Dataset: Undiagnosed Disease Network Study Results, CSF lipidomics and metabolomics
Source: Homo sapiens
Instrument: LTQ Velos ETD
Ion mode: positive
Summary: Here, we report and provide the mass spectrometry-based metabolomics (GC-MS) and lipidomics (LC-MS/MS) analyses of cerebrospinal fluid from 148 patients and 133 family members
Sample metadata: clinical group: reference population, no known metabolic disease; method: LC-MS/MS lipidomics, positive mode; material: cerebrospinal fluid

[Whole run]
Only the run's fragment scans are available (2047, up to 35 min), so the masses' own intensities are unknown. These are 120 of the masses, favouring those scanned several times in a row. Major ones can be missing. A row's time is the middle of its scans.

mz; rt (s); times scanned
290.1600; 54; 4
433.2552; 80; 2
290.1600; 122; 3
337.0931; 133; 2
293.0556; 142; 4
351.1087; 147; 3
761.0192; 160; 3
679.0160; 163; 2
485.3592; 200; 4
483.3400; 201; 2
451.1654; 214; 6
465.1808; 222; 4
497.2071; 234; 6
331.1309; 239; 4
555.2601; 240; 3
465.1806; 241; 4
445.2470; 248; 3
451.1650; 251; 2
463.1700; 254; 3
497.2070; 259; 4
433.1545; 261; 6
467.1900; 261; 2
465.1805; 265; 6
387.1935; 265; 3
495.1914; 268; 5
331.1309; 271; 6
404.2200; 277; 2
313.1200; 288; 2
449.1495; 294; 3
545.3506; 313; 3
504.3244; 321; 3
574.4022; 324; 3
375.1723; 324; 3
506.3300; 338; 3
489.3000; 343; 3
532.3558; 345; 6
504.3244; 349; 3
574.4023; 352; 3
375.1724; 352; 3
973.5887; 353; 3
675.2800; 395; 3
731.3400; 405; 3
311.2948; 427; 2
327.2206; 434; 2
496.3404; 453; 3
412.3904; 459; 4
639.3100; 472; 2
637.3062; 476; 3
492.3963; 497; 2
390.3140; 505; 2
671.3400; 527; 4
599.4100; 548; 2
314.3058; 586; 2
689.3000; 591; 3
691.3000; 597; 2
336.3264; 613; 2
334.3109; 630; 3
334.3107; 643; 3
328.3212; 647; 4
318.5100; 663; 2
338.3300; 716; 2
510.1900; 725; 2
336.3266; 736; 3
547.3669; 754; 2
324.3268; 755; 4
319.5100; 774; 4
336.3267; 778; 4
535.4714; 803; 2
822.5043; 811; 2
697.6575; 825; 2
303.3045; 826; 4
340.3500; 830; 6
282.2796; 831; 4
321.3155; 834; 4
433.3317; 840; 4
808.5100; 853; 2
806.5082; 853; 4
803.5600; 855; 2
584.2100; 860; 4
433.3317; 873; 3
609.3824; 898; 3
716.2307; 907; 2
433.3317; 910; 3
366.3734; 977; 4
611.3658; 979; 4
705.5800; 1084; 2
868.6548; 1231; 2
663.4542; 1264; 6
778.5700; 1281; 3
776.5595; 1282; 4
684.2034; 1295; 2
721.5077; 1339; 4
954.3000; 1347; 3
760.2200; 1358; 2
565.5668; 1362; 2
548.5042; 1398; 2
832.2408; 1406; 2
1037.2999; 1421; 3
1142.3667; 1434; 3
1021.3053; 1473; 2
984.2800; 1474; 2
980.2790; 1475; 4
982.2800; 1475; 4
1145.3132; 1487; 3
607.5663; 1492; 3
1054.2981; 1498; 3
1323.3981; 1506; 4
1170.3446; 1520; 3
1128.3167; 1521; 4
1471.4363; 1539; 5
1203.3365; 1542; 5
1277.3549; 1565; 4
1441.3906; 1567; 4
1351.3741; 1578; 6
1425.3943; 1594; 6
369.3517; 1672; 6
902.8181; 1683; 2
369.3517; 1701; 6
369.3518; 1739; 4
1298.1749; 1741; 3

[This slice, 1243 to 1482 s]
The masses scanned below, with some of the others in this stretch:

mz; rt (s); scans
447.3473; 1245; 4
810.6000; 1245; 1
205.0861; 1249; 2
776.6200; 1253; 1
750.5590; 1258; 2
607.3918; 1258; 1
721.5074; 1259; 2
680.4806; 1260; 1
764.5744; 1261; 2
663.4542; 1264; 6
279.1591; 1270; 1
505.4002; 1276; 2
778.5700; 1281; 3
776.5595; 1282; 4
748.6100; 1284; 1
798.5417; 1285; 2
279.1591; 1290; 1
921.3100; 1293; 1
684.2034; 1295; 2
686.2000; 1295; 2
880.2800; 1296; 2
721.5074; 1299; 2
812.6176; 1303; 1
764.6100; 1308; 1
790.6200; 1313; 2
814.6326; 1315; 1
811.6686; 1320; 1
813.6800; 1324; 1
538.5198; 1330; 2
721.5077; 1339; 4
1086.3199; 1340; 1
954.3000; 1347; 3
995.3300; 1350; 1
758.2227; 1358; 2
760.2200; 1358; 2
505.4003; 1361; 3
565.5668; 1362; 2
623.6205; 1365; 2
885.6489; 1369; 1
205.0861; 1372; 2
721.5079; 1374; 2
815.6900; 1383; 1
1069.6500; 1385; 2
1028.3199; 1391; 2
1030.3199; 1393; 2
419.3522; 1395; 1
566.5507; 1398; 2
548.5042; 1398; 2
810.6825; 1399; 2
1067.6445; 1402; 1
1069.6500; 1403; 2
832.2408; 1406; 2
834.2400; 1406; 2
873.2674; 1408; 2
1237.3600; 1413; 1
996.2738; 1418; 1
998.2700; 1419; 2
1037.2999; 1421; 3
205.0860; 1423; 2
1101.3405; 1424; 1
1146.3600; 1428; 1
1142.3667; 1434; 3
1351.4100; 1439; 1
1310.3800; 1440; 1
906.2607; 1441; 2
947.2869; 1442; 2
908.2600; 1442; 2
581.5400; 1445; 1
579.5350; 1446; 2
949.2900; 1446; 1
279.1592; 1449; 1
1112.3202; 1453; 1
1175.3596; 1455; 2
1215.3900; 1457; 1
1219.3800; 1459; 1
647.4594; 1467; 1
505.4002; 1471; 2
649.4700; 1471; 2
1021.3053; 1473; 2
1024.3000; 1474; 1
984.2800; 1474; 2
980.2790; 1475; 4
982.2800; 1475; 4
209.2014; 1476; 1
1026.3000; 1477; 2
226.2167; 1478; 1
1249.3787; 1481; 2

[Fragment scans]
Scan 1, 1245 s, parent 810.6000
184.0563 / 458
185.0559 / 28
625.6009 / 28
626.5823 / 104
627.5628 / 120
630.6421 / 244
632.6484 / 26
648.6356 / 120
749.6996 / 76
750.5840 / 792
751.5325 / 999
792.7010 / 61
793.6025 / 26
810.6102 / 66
Ion formula probably C46H85NO8P+. This scan alone may not settle the call.

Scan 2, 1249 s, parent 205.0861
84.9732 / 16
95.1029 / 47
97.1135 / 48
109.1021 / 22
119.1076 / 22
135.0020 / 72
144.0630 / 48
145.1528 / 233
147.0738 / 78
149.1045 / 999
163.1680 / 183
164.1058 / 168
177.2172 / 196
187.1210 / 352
Ion formula C12H13O3+; adduct and structure open. This scan alone may not settle the call. Some main peaks are unassigned, so the spectrum may be mixed.

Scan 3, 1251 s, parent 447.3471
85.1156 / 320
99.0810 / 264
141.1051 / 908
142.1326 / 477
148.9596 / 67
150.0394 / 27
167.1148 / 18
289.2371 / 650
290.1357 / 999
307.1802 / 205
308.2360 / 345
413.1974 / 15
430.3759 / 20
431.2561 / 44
Ion formula probably C28H47O4+. Some main peaks are unassigned, so the spectrum may be mixed.

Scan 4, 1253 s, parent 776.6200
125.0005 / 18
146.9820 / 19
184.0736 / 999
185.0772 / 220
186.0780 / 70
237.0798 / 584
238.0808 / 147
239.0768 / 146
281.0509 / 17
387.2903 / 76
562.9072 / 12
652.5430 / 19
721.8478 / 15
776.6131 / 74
PC 35:0, C43H86NO8P, [M+H]+; phosphatidylcholine by its class-specific fragments.
Peaks: 184.0736: C5H15NO4P+; 387.2903: C25H39O3+; 776.6131: C43H87NO8P+ precursor

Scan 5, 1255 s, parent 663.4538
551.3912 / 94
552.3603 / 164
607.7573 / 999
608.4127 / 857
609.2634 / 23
Ion formula C42H64O4P+; adduct and structure open. This scan alone may not settle the call. Some main peaks are unassigned, so the spectrum may be mixed.

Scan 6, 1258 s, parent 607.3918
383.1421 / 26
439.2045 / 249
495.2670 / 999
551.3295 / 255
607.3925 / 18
Ion C38H56O4P+, likely [M+H]+ of C38H55O4P; structure open. Confidence 0.88. Class: Organic phosphoric acids and derivatives.
Peaks: 439.2045: C26H32O4P+; 495.2670: C30H40O4P+; 551.3295: C34H48O4P+ loss of C4H8; 607.3925: C38H56O4P+ precursor
Possible structures for C38H55O4P [M+H]+ (probability): CC(C)(C)c1ccc(OP(=O)(Oc2ccc(C(C)(C)C)cc2C(C)(C)C)Oc2ccc(C(C)(C)C)cc2C(C)(C)C)cc1 (in silico) (16%); (2-tert-butylphenyl) bis(2,4-ditert-butylphenyl) phosphate, CC(C)(C)c1ccc(OP(=O)(Oc2ccccc2C(C)(C)C)Oc2ccc(C(C)(C)C)cc2C(C)(C)C)c(C(C)(C)C)c1 (4%); none of these (80%)

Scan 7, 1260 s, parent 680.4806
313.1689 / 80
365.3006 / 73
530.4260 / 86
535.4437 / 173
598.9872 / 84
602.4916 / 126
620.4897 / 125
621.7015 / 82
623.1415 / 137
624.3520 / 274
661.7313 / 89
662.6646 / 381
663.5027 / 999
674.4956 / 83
Ion formula probably C42H67NO4P+. Another ion of the same compound would help confirm this.

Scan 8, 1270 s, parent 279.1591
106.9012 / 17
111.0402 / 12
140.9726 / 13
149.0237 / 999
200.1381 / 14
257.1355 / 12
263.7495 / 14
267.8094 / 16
Ion C16H23O4+, likely [M+H]+ of C16H22O4; structure open. Confidence 0.80. Class: Benzene and substituted derivatives.
Peaks: 149.0237: C8H5O3+

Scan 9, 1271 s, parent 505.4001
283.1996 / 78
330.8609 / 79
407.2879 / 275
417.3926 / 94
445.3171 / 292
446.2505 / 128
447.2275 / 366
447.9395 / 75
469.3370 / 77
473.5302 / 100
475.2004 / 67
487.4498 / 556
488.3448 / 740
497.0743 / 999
Ion formula probably C30H53N2O4+. This scan alone may not settle the call.

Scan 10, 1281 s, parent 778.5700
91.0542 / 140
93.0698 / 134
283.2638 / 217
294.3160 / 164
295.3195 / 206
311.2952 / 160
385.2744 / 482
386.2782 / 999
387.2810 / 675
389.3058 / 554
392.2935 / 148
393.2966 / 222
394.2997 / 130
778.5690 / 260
Small ions: 93.0698 C7H9+, 91.0542 C7H7+. No formula scored well. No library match.

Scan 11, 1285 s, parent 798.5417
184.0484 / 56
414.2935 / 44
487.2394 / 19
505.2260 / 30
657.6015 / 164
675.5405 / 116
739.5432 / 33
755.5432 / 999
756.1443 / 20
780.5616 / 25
Ion formula C45H78NNaO7P+; adduct and structure open. This scan alone may not settle the call. Some main peaks are unassigned, so the spectrum may be mixed.

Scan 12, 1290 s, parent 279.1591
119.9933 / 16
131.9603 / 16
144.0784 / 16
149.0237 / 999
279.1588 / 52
Ion C16H23O4+, likely [M+H]+ of C16H22O4; structure open. Confidence 0.79. Class: Benzene and substituted derivatives.
Peaks: 149.0237: C8H5O3+; 279.1588: C16H23O4+ precursor
Possible structures for C16H22O4 [M+H]+ (probability): Dibutyl phthalate, CCCCOC(=O)c1ccccc1C(=O)OCCCC (30%); Octyl hydrogen phthalate, CCCCCCCCOC(=O)c1ccccc1C(=O)O (7%); Diisobutyl phthalate, CC(C)COC(=O)c1ccccc1C(=O)OCC(C)C (6%); none of these (57%)

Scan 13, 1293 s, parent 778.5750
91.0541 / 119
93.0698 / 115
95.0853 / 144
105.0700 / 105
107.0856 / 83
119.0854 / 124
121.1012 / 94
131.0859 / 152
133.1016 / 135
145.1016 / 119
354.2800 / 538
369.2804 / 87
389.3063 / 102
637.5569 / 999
Ion C45H81NO7P+, likely [M+H]+ of C45H80NO7P; structure open. Confidence 0.99. Class: Glycerophospholipids.
Peaks: 91.0541: C7H7+; 93.0698: C7H9+; 95.0853: C7H11+; 105.0700: C8H9+; 107.0856: C8H11+; 119.0854: C9H11+; 121.1012: C9H13+; 131.0859: C10H11+; 133.1016: C10H13+; 145.1016: C11H13+; 354.2800: C24H36NO+; 369.2804: C25H37O2+; 389.3063: C25H41O3+; 637.5569: C43H73O3+

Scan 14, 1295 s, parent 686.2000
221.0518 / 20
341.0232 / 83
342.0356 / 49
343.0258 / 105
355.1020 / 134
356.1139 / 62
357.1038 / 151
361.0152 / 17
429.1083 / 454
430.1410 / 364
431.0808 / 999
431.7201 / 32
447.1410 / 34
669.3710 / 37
Reads as siloxane background ion. This scan alone may not settle the call. Confidence 0.93.

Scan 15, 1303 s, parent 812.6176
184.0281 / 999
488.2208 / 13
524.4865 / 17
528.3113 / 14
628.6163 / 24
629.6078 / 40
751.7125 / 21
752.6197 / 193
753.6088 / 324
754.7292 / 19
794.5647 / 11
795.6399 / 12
Ion formula probably C46H87NO8P+. Confidence 0.51.
Peaks: 184.0281: C8H9O3P+•; 629.6078: C39H81O5+

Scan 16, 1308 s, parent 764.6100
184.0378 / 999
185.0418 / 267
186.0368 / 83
A weak lead: PC 34:0, C42H84NO8P, [M+H]+. The selected precursor is its M+2 isotope peak. Confidence 0.57.

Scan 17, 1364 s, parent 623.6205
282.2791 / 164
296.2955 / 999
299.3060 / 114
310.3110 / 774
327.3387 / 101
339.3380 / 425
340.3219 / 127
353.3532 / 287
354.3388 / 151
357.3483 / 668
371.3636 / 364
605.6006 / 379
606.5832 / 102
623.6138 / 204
Reads as inorganic or metal-containing ion. This scan alone may not settle the call. Confidence 0.78.

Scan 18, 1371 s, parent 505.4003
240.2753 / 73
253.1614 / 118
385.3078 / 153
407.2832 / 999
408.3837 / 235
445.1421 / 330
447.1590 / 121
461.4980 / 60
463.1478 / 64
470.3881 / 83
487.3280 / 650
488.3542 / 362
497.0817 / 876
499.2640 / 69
Ion formula probably C30H53N2O4+. This scan alone may not settle the call. Some main peaks are unassigned, so the spectrum may be mixed.

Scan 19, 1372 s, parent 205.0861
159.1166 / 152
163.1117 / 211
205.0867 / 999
Ion formula C12H13O3+; adduct and structure open. This scan alone may not settle the call.

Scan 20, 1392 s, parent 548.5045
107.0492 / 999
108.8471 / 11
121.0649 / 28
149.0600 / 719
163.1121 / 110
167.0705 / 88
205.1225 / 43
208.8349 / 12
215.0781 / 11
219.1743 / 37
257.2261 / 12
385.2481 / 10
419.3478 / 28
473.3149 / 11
[M+NH4]+ of C35H62O3; probably Irganox 1076, CCCCCCCCCCCCCCCCCCOC(=O)CCc1cc(C(C)(C)C)c(O)c(C(C)(C)C)c1 or a near isomer. Confidence 0.82. Class: Fatty Acyls.
Peaks: 107.0492: C7H7O+; 149.0600: C9H9O2+; 163.1121: C11H15O+; 167.0705: C9H11O3+; 205.1225: C13H17O2+

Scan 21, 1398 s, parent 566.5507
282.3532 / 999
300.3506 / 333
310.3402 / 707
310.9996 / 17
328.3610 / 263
Ion formula probably C36H72NO3+. This scan alone may not settle the call. Some main peaks are unassigned, so the spectrum may be mixed.

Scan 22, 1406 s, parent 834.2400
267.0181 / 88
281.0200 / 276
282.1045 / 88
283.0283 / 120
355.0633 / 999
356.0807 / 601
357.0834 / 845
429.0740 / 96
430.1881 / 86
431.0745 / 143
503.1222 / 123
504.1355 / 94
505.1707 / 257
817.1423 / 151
Reads as siloxane background ion. This scan alone may not settle the call. Confidence 0.93.

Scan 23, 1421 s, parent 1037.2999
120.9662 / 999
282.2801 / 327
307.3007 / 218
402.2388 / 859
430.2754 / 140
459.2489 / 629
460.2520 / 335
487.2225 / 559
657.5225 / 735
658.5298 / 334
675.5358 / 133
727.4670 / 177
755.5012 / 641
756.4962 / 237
No formula scored well. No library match.

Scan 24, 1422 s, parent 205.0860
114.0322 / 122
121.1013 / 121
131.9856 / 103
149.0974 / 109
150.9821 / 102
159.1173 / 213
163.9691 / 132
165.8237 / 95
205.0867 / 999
Ion formula C12H13O3+; adduct and structure open. This scan alone may not settle the call.

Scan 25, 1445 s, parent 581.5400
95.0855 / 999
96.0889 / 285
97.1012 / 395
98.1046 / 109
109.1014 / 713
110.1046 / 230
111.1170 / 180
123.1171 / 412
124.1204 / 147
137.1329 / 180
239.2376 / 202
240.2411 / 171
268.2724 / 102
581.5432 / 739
Small ions: 137.1329 C10H17+, 123.1171 C9H15+, 111.1170 C8H15+, 109.1014 C8H13+, 97.1012 C7H13+, 95.0855 C7H11+. No formula scored well. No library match.

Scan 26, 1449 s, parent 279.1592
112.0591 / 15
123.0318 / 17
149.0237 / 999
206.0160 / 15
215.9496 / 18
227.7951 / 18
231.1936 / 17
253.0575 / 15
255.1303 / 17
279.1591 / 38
Ion C16H23O4+, likely [M+H]+ of C16H22O4; structure open. Confidence 0.80. Class: Benzene and substituted derivatives.
Peaks: 149.0237: C8H5O3+; 279.1591: C16H23O4+ precursor

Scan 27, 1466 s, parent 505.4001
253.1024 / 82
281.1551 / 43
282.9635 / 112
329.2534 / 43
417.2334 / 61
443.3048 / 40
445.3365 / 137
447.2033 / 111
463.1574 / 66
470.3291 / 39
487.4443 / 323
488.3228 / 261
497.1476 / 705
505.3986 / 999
Ion formula probably C30H53N2O4+. This scan alone may not settle the call. Some main peaks are unassigned, so the spectrum may be mixed.

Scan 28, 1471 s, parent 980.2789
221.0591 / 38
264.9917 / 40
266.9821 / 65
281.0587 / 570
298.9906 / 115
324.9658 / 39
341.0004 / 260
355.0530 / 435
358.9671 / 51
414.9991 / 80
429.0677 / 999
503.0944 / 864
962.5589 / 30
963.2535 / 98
Reads as siloxane background ion. This scan alone may not settle the call. Confidence 0.93.

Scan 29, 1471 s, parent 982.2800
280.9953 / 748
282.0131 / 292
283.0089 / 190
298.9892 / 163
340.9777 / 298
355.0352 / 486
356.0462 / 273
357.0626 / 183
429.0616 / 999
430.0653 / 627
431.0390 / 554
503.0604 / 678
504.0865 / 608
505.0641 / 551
Reads as siloxane background ion. This scan alone may not settle the call. Confidence 0.93.

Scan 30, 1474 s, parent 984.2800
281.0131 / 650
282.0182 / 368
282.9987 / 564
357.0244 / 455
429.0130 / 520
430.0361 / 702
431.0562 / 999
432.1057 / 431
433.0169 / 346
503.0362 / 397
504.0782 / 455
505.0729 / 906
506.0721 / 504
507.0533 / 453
Reads as siloxane background ion. This scan alone may not settle the call. Confidence 0.93.

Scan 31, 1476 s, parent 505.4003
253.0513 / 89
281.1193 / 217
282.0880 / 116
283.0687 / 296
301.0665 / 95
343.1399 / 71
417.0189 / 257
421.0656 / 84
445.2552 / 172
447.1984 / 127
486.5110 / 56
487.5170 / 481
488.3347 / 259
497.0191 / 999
Ion formula probably C30H53N2O4+. This scan alone may not settle the call. Some main peaks are unassigned, so the spectrum may be mixed.

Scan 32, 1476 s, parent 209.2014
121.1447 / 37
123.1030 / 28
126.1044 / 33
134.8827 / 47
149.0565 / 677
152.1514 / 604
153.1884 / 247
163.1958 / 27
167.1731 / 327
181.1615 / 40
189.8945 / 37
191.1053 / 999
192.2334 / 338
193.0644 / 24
Ion formula C13H25N2+; adduct and structure open. This scan alone may not settle the call.

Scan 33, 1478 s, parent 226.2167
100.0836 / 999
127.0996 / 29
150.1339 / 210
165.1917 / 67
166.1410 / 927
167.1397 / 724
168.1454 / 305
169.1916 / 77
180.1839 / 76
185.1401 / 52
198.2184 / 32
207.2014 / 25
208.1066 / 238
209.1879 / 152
Ion formula probably C14H28NO+. This scan alone may not settle the call. Some main peaks are unassigned, so the spectrum may be mixed.

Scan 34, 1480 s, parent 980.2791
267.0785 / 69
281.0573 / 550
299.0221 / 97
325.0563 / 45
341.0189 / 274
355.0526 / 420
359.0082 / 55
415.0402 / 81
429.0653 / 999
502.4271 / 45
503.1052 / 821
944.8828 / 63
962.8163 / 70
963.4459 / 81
Reads as siloxane background ion. This scan alone may not settle the call. Confidence 0.93.

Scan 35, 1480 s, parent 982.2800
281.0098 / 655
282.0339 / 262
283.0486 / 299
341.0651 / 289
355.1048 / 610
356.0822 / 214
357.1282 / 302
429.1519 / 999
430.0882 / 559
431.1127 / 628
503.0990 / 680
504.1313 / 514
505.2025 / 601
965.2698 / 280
Reads as siloxane background ion. This scan alone may not settle the call. Confidence 0.93.

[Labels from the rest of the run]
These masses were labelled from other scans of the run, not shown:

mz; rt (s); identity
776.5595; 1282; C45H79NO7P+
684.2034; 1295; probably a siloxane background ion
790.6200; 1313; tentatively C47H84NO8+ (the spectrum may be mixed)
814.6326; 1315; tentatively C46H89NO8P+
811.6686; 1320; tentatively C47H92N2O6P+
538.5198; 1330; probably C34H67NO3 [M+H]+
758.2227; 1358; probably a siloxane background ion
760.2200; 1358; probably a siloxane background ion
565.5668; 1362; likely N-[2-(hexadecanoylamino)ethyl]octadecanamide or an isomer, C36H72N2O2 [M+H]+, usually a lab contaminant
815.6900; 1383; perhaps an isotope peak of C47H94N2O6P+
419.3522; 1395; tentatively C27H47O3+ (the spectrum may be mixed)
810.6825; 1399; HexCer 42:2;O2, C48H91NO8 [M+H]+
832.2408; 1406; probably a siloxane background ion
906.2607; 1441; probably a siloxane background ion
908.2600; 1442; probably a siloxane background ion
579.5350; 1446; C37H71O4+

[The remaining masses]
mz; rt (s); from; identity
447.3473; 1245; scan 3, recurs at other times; tentatively C28H47O4+ (the spectrum may be mixed) (perhaps background, or a peak's tail)
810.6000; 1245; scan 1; tentatively C46H85NO8P+
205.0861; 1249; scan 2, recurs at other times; probably C12H13O3+ (the spectrum may be mixed) (perhaps background, or a peak's tail)
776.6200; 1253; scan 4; PC 35:0, C43H86NO8P [M+H]+
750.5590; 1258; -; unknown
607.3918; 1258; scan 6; probably C38H55O4P [M+H]+
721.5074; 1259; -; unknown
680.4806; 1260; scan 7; tentatively C42H67NO4P+
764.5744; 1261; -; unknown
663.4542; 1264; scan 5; probably C42H64O4P+ (the spectrum may be mixed)
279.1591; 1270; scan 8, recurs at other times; probably C16H22O4 [M+H]+ (perhaps background, or a peak's tail)
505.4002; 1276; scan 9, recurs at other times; tentatively C30H53N2O4+ (perhaps background, or a peak's tail)
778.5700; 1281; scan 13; probably C45H80NO7P [M+H]+
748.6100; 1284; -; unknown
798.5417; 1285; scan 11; probably C45H78NNaO7P+ (the spectrum may be mixed)
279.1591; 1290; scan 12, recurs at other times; probably C16H22O4 [M+H]+ (perhaps background, or a peak's tail)
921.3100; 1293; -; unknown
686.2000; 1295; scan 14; probably a siloxane background ion
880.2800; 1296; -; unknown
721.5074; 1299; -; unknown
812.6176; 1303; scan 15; tentatively C46H87NO8P+
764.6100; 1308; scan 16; perhaps an isotope peak of C42H85NO8P+
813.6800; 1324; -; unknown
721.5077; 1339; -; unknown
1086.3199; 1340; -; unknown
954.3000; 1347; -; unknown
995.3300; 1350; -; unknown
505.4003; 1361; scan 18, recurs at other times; tentatively C30H53N2O4+ (the spectrum may be mixed) (perhaps background, or a peak's tail)
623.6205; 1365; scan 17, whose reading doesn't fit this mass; unknown
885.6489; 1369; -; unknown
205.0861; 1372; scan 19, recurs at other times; probably C12H13O3+ (perhaps background, or a peak's tail)
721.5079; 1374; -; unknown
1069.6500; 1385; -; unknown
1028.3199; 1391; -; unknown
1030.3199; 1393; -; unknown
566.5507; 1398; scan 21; tentatively C36H72NO3+ (the spectrum may be mixed)
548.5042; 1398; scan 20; likely Irganox 1076 or an isomer, C35H62O3 [M+NH4]+, usually a lab contaminant
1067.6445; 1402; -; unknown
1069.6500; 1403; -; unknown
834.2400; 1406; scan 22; probably a siloxane background ion
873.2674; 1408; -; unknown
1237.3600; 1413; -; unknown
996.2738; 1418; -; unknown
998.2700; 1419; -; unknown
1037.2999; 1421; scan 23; unknown
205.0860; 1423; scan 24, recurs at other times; probably C12H13O3+ (perhaps background, or a peak's tail)
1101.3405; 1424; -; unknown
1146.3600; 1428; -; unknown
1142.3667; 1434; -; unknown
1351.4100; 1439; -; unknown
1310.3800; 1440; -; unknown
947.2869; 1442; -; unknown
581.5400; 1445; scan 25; unknown
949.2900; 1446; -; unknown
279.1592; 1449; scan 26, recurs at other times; probably C16H22O4 [M+H]+ (perhaps background, or a peak's tail)
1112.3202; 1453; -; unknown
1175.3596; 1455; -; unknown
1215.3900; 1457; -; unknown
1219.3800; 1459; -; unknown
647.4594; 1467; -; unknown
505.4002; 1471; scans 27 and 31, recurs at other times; tentatively C30H53N2O4+ (the spectrum may be mixed) (perhaps background, or a peak's tail)
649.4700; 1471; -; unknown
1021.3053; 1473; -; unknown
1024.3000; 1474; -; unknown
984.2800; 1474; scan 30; probably a siloxane background ion
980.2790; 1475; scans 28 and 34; probably a siloxane background ion
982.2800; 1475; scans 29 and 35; probably a siloxane background ion
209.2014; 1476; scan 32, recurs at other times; probably C13H25N2+ (perhaps background, or a peak's tail)
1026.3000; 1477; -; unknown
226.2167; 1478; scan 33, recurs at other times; tentatively C14H28NO+ (the spectrum may be mixed) (perhaps background, or a peak's tail)
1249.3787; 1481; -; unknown